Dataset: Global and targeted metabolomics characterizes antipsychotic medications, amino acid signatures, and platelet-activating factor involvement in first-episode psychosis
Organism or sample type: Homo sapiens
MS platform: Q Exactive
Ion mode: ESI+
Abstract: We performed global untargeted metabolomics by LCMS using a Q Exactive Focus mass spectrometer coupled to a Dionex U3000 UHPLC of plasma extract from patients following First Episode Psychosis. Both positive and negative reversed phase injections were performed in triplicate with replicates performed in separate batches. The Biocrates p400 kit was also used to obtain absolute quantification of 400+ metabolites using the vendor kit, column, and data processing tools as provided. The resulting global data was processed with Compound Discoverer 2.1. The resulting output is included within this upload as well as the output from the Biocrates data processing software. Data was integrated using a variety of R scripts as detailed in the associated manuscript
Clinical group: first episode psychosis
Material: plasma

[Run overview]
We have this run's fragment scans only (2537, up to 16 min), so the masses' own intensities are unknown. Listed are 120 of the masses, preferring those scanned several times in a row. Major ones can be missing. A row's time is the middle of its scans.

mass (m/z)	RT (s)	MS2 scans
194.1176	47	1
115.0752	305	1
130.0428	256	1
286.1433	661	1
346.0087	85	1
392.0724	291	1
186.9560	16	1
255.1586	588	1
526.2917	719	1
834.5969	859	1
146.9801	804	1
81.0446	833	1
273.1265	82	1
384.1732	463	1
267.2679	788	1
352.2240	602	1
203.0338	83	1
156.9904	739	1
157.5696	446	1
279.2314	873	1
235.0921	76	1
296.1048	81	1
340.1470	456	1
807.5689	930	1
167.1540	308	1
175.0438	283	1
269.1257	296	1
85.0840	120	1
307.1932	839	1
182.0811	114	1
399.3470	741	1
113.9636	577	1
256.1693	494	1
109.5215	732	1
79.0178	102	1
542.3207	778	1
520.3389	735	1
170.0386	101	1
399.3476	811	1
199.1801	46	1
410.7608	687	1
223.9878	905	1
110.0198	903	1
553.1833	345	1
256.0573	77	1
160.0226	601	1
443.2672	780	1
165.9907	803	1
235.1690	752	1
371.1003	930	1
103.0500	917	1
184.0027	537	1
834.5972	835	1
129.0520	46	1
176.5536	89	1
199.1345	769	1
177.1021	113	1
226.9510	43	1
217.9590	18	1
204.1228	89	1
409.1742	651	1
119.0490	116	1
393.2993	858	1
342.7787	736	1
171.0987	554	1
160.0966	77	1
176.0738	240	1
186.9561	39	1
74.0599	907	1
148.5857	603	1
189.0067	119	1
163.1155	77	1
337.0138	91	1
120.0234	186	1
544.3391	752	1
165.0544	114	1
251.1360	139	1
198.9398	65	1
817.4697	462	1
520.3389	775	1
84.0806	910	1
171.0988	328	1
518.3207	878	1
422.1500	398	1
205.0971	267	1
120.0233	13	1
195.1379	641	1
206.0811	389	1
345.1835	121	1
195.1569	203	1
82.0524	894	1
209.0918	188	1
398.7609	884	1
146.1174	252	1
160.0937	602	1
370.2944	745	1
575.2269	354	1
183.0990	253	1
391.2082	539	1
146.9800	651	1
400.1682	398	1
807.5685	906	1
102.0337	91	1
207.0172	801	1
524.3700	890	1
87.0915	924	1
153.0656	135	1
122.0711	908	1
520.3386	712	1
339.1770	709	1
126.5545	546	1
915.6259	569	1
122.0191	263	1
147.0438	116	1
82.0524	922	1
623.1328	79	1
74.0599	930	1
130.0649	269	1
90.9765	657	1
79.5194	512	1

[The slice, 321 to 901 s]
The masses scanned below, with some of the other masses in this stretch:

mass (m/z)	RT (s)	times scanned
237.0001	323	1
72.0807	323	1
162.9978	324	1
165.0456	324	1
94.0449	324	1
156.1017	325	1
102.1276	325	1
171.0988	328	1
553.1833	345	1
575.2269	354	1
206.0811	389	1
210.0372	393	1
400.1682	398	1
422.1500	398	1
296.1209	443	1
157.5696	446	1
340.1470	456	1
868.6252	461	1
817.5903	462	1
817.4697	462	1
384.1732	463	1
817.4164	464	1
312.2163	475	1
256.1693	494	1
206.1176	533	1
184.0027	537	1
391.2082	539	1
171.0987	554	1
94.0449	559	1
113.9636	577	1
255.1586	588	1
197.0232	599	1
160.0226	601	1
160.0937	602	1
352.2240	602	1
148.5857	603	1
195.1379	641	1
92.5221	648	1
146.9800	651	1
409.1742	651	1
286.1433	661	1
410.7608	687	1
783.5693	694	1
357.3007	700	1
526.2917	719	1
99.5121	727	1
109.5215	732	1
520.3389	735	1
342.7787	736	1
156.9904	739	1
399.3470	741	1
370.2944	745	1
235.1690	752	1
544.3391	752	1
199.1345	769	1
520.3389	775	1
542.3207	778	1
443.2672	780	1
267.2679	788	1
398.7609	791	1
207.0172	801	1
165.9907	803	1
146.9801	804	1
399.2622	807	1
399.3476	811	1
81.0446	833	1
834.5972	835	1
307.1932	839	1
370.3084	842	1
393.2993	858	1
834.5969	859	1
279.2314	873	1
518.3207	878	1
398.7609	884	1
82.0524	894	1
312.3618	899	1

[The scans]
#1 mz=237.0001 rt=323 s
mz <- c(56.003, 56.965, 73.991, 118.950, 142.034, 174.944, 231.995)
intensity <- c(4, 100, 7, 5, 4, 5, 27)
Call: Likely calcium adduct ion: CaC8H9N2O2S+.

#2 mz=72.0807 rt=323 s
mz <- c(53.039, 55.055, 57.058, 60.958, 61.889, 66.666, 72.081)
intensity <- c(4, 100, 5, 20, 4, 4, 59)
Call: Ion formula C4H10N+; adduct and structure open.
Peak formulas, by exact mass: 55.055 = C4H7+ loss of NH3; 72.081 = C4H10N+ (precursor)

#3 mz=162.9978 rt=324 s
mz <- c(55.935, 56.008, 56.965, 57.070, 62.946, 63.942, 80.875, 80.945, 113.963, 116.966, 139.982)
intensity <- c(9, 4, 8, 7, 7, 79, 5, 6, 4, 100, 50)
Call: Likely inorganic or metal-containing ion.

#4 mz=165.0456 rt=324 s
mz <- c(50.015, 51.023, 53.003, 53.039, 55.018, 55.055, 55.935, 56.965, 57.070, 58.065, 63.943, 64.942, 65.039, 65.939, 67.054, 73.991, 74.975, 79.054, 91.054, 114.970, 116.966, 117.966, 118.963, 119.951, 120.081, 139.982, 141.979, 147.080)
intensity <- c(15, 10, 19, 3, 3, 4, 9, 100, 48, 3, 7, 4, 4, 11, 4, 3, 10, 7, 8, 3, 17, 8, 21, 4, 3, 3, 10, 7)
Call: Small ions: 91.054 C7H7+, 79.054 C6H7+, 51.023 C4H3+.

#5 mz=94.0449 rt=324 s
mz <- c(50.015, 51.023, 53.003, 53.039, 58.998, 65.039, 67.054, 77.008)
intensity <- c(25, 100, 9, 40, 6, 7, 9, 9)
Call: Not annotated.

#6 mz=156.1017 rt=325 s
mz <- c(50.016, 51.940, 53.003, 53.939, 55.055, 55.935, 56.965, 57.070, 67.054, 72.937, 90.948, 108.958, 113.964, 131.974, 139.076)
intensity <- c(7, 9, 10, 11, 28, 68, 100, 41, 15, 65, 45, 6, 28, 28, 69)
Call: Ion formula C8H14NO2+; adduct and structure open. A better scan would help confirm this. Some main peaks are unassigned, so the spectrum may be mixed.

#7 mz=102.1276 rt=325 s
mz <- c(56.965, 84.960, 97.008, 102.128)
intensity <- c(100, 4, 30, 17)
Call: Best ion formula, uncertain: C6H16N+. Some main peaks are unassigned, so the spectrum may be mixed.

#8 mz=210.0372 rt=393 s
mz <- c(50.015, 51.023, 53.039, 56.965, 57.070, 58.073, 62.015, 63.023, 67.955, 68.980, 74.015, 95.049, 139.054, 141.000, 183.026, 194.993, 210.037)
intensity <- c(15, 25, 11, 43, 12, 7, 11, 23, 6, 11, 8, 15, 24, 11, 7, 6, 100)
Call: Precursor loses HCN to 183.026. Small ions: 53.039 C4H5+, 51.023 C4H3+.

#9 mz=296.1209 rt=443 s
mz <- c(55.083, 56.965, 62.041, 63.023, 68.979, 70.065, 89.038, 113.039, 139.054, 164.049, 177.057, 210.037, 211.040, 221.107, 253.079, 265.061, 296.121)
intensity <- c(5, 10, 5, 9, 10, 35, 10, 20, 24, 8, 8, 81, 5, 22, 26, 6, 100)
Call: [M+H]+ of C17H17N3S, probably c1ccc2c(c1)N=C(N1CCNCC1)c1ccccc1S2. Class: Benzothiazepines.
Peak formulas, by exact mass: 63.023 = C5H3+; 68.979 = C3HS+; 70.065 = C4H8N+; 89.038 = C7H5+; 113.039 = C9H5+; 139.054 = C11H7+; 177.057 = C13H7N+•; 210.037 = C13H8NS+ (*C1=Nc2ccccc2Sc2ccccc21); 221.107 = C15H13N2+ loss of C2H5NS; 253.079 = C15H13N2S+ loss of C2H5N; 296.121 = C17H18N3S+ (precursor)
Structure candidates for C17H17N3S [M+H]+, most likely first: c1ccc2c(c1)N=C(N1CCNCC1)c1ccccc1S2, p=0.72; not listed, p=0.28

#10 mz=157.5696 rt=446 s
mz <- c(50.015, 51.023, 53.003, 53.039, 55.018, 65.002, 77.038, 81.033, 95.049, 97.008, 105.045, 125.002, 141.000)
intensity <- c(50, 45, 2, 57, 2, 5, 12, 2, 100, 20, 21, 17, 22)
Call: No confident match or formula.

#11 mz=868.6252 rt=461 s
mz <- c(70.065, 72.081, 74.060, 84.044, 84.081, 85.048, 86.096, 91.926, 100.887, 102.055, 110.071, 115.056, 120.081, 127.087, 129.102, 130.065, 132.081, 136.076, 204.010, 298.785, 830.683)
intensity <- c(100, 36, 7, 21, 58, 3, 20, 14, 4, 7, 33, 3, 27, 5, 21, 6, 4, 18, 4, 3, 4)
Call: Small ions: 136.076 C8H10NO+, 130.065 C9H8N+, 129.102 C6H13N2O+, 120.081 C8H10N+, 110.071 C5H8N3+, 102.055 C4H8NO2+, 86.096 C5H12N+, 84.081 C5H10N+, 84.044 C4H6NO+, 74.060 C3H8NO+, 72.081 C4H10N+, 70.065 C4H8N+. Often a marker: 136.076 (tyrosine immonium), 120.081 (phenylalanine immonium), 110.071 (histidine immonium); isomers are possible.

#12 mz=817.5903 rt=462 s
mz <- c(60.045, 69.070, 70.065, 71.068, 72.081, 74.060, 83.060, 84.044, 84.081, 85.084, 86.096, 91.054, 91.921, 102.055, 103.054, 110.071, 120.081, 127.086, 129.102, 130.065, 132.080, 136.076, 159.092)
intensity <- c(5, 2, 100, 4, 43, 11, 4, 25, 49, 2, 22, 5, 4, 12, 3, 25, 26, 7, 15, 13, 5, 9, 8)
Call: Small ions: 159.092 C10H11N2+, 136.076 C8H10NO+, 132.080 C9H10N+, 130.065 C9H8N+, 129.102 C6H13N2O+, 127.086 C6H11N2O+, 120.081 C8H10N+, 110.071 C5H8N3+, 102.055 C4H8NO2+, 91.054 C7H7+, 86.096 C5H12N+, 84.081 C5H10N+, 84.044 C4H6NO+, 74.060 C3H8NO+, 72.081 C4H10N+, 70.065 C4H8N+, 60.045 C2H6NO+. Often a marker: 120.081 (phenylalanine immonium), 110.071 (histidine immonium), 86.096 (leucine or isoleucine immonium); isomers are possible.

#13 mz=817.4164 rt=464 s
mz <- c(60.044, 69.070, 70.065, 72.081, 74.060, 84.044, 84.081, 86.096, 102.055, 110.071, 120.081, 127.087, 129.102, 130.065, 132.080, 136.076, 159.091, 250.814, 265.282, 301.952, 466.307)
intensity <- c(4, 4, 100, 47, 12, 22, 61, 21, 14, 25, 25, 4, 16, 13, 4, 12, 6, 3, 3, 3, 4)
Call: Small ions: 159.091 C10H11N2+, 136.076 C8H10NO+, 130.065 C9H8N+, 120.081 C8H10N+, 102.055 C4H8NO2+, 86.096 C5H12N+, 84.081 C5H10N+, 84.044 C4H6NO+, 74.060 C3H8NO+, 72.081 C4H10N+, 70.065 C4H8N+. Often a marker: 120.081 (phenylalanine immonium), 86.096 (leucine or isoleucine immonium), 84.081 (lysine or pipecolate immonium); isomers are possible.

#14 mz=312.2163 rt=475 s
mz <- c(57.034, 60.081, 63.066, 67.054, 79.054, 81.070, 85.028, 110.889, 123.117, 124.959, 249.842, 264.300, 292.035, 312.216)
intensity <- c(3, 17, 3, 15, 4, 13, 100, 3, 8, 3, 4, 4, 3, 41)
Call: Ion formula C17H30NO4+; adduct and structure open. Class: Fatty Acyls.
Peak formulas, by exact mass: 60.081 = C3H10N+; 67.054 = C5H7+; 81.070 = C6H9+; 85.028 = C4H5O2+; 123.117 = C9H15+; 312.216 = C17H30NO4+ (precursor)

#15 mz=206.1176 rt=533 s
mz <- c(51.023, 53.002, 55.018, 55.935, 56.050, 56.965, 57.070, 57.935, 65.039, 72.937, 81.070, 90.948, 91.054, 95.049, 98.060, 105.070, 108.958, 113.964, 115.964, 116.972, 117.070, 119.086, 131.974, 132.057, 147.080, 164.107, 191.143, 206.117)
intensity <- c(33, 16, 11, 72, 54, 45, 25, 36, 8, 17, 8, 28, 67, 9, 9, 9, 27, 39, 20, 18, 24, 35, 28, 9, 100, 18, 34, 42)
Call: Best ion formula, uncertain: C12H16NO2+. This spectrum alone may not be enough to confirm it.
Peak formulas, by exact mass: 51.023 = C4H3+; 53.002 = C3HO+; 55.018 = C3H3O+; 56.050 = C3H6N+; 57.070 = C4H9+; 65.039 = C5H5+; 81.070 = C6H9+; 91.054 = C7H7+; 95.049 = C6H7O+; 98.060 = C5H8NO+; 105.070 = C8H9+; 117.070 = C9H9+ loss of C3H7NO2; 119.086 = C9H11+ loss of C3H5NO2; 147.080 = C10H11O+ loss of C2H5NO; 164.107 = C10H14NO+ loss of C2H2O; 206.117 = C12H16NO2+ (precursor)

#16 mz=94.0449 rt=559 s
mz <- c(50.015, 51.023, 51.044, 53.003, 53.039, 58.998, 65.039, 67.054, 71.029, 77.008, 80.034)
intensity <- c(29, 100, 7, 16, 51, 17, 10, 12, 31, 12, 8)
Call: No confident match or formula.

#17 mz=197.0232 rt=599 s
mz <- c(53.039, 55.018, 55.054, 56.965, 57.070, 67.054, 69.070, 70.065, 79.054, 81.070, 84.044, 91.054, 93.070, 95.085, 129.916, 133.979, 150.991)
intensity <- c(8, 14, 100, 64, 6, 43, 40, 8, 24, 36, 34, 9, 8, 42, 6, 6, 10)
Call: Small ions: 57.070 C4H9+, 55.054 C4H7+, 55.018 C3H3O+, 53.039 C4H5+.

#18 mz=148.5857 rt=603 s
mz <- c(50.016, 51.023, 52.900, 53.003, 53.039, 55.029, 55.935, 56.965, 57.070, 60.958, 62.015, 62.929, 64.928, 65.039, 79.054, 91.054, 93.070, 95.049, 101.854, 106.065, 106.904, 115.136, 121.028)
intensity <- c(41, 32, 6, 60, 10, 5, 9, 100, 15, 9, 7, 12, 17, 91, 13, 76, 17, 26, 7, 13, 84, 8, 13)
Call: Unknown.

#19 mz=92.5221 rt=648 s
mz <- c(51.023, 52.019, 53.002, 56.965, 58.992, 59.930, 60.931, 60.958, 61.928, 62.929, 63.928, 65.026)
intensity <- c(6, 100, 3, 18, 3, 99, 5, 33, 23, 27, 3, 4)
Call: Not annotated.

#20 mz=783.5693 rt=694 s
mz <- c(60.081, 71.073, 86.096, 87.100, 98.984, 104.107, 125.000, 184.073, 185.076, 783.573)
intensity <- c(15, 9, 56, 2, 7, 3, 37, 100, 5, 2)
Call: Best ion formula, uncertain: C42H82NNaO8P+. Class: Glycerophospholipids. The selected precursor is its M+1 isotope peak.

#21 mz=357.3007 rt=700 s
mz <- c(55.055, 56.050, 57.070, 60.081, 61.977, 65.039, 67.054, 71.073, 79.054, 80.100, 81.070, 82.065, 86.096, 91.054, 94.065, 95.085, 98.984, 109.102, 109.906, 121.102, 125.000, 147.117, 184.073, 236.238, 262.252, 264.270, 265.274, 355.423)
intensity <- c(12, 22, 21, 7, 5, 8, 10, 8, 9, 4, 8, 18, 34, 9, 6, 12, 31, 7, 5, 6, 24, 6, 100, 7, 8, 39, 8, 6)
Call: Small ions: 147.117 C11H15+, 121.102 C9H13+, 109.102 C8H13+, 95.085 C7H11+, 94.065 C6H8N+, 91.054 C7H7+, 86.096 C5H12N+, 82.065 C5H8N+, 81.070 C6H9+, 79.054 C6H7+, 67.054 C5H7+, 65.039 C5H5+, 60.081 C3H10N+, 57.070 C4H9+, 56.050 C3H6N+, 55.055 C4H7+.

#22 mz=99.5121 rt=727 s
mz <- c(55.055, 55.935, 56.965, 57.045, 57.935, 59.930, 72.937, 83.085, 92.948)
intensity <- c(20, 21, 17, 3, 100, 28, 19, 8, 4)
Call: No annotation.

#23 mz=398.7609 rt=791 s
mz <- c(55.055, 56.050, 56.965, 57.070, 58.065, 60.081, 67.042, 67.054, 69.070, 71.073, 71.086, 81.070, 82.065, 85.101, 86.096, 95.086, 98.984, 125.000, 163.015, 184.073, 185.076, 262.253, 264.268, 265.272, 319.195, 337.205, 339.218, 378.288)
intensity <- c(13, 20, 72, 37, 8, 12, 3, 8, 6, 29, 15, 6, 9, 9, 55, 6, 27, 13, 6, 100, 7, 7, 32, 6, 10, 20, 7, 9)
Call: Small ions: 95.086 C7H11+, 86.096 C5H12N+, 85.101 C6H13+, 82.065 C5H8N+, 81.070 C6H9+, 71.086 C5H11+, 69.070 C5H9+, 67.054 C5H7+, 60.081 C3H10N+, 58.065 C3H8N+, 57.070 C4H9+, 56.050 C3H6N+, 55.055 C4H7+.

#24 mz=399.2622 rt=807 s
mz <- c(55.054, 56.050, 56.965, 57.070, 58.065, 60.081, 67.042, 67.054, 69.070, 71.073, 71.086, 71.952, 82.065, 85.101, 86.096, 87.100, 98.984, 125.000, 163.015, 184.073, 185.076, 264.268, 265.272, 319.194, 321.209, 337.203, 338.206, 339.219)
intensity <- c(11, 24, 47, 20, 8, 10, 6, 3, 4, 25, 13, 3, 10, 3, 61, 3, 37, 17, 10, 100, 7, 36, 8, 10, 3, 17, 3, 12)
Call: Small ions: 86.096 C5H12N+, 82.065 C5H8N+, 71.086 C5H11+, 60.081 C3H10N+, 58.065 C3H8N+, 57.070 C4H9+, 56.050 C3H6N+, 55.054 C4H7+.

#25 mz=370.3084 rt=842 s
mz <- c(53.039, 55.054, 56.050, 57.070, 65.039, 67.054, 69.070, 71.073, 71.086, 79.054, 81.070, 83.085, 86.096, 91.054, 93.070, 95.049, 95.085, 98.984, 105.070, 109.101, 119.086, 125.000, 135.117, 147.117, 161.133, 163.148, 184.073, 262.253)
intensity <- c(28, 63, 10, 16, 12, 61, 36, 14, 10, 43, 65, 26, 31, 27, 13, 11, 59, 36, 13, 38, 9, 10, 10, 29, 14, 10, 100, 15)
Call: Small ions: 163.148 C12H19+, 161.133 C12H17+, 147.117 C11H15+, 135.117 C10H15+, 119.086 C9H11+, 109.101 C8H13+, 105.070 C8H9+, 95.085 C7H11+, 93.070 C7H9+, 91.054 C7H7+, 86.096 C5H12N+, 83.085 C6H11+, 81.070 C6H9+, 79.054 C6H7+, 71.086 C5H11+, 69.070 C5H9+, 67.054 C5H7+, 65.039 C5H5+, 57.070 C4H9+, 56.050 C3H6N+, 55.054 C4H7+, 53.039 C4H5+. Often a marker: 91.054 (benzyl or tropylium); isomers are possible.

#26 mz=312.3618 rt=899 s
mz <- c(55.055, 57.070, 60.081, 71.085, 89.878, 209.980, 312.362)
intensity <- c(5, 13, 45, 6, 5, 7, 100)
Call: [M]+ of C21H46N; probably trimethyl(octadecyl)azanium, CCCCCCCCCCCCCCCCCC[N+](C)(C)C or a near isomer. Class: Organonitrogen compounds.
Peak formulas, by exact mass: 55.055 = C4H7+; 57.070 = C4H9+; 60.081 = C3H10N+; 71.085 = C5H11+; 312.362 = C21H46N+ (precursor)

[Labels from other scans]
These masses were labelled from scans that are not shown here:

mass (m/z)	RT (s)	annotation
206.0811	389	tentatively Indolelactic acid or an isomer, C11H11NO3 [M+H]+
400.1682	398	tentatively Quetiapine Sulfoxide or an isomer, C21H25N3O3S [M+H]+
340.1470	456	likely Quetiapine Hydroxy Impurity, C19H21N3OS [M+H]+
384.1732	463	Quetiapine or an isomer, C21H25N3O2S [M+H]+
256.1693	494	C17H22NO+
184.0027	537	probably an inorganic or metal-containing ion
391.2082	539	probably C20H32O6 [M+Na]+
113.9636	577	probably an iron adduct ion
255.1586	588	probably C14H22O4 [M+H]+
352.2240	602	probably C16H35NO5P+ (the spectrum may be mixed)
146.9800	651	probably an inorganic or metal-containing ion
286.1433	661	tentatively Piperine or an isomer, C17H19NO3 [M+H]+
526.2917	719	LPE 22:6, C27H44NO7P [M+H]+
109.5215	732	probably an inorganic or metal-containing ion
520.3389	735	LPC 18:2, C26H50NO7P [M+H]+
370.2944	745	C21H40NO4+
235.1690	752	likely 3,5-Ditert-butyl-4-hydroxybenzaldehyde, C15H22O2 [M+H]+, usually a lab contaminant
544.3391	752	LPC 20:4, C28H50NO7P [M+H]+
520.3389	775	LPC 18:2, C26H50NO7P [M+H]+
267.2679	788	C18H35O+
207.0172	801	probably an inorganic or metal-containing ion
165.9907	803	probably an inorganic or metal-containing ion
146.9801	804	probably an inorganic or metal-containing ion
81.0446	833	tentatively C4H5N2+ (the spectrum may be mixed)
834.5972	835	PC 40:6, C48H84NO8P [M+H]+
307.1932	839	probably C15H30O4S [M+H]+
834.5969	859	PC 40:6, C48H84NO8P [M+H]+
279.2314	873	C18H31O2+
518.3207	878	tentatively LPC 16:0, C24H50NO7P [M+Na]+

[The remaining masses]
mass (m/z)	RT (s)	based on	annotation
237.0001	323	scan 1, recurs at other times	probably a calcium adduct ion (perhaps background, or a peak's tail)
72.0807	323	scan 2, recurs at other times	C4H10N+ (perhaps background, or a peak's tail)
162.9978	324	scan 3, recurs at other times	probably an inorganic or metal-containing ion (perhaps background, or a peak's tail)
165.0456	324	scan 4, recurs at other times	not assigned (perhaps background, or a peak's tail)
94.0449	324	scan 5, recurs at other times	not assigned (perhaps background, or a peak's tail)
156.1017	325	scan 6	probably C8H14NO2+ (the spectrum may be mixed)
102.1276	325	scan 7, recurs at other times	tentatively C6H16N+ (the spectrum may be mixed) (perhaps background, or a peak's tail)
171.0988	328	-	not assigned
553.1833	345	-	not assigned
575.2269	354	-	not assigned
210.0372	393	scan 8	not assigned
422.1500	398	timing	probably [M+Na]+ of the molecule that gives 400.1682 (tentatively Quetiapine Sulfoxide or an isomer)
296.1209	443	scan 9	likely c1ccc2c(c1)N=C(N1CCNCC1)c1ccccc1S2, C17H17N3S [M+H]+
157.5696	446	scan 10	not assigned
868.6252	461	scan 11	not assigned
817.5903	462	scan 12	not assigned
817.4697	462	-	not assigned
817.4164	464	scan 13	not assigned
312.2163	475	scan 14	C17H30NO4+
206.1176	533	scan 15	tentatively C12H16NO2+
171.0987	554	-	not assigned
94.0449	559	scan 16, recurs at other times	not assigned (perhaps background, or a peak's tail)
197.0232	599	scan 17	not assigned
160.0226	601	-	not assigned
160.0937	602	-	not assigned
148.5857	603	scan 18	not assigned
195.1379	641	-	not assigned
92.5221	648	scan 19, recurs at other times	not assigned (perhaps background, or a peak's tail)
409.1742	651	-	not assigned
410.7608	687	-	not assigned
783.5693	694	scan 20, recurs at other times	perhaps an isotope peak of C42H82NNaO8P+ (perhaps background, or a peak's tail)
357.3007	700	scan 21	not assigned
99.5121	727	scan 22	not assigned
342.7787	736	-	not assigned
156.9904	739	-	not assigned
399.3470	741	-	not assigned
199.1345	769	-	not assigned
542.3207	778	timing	probably [M+Na]+ of the molecule that gives 520.3389 (LPC 18:2)
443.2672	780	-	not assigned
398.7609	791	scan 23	not assigned
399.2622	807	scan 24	not assigned
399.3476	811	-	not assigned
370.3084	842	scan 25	not assigned
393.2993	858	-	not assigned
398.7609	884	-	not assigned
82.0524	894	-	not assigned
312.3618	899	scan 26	likely trimethyl(octadecyl)azanium or an isomer, C21H46N [M]+, usually a lab contaminant

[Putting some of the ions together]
- At 398 s, 2 masses probably come from one molecule, tentatively Quetiapine Sulfoxide or an isomer (C21H25N3O3S): 400.1682 [M+H]+ and 422.1500 [M+Na]+.
- At 775 s, 2 masses probably come from one molecule, LPC 18:2 (C26H50NO7P): 520.3389 [M+H]+ and 542.3207 [M+Na]+.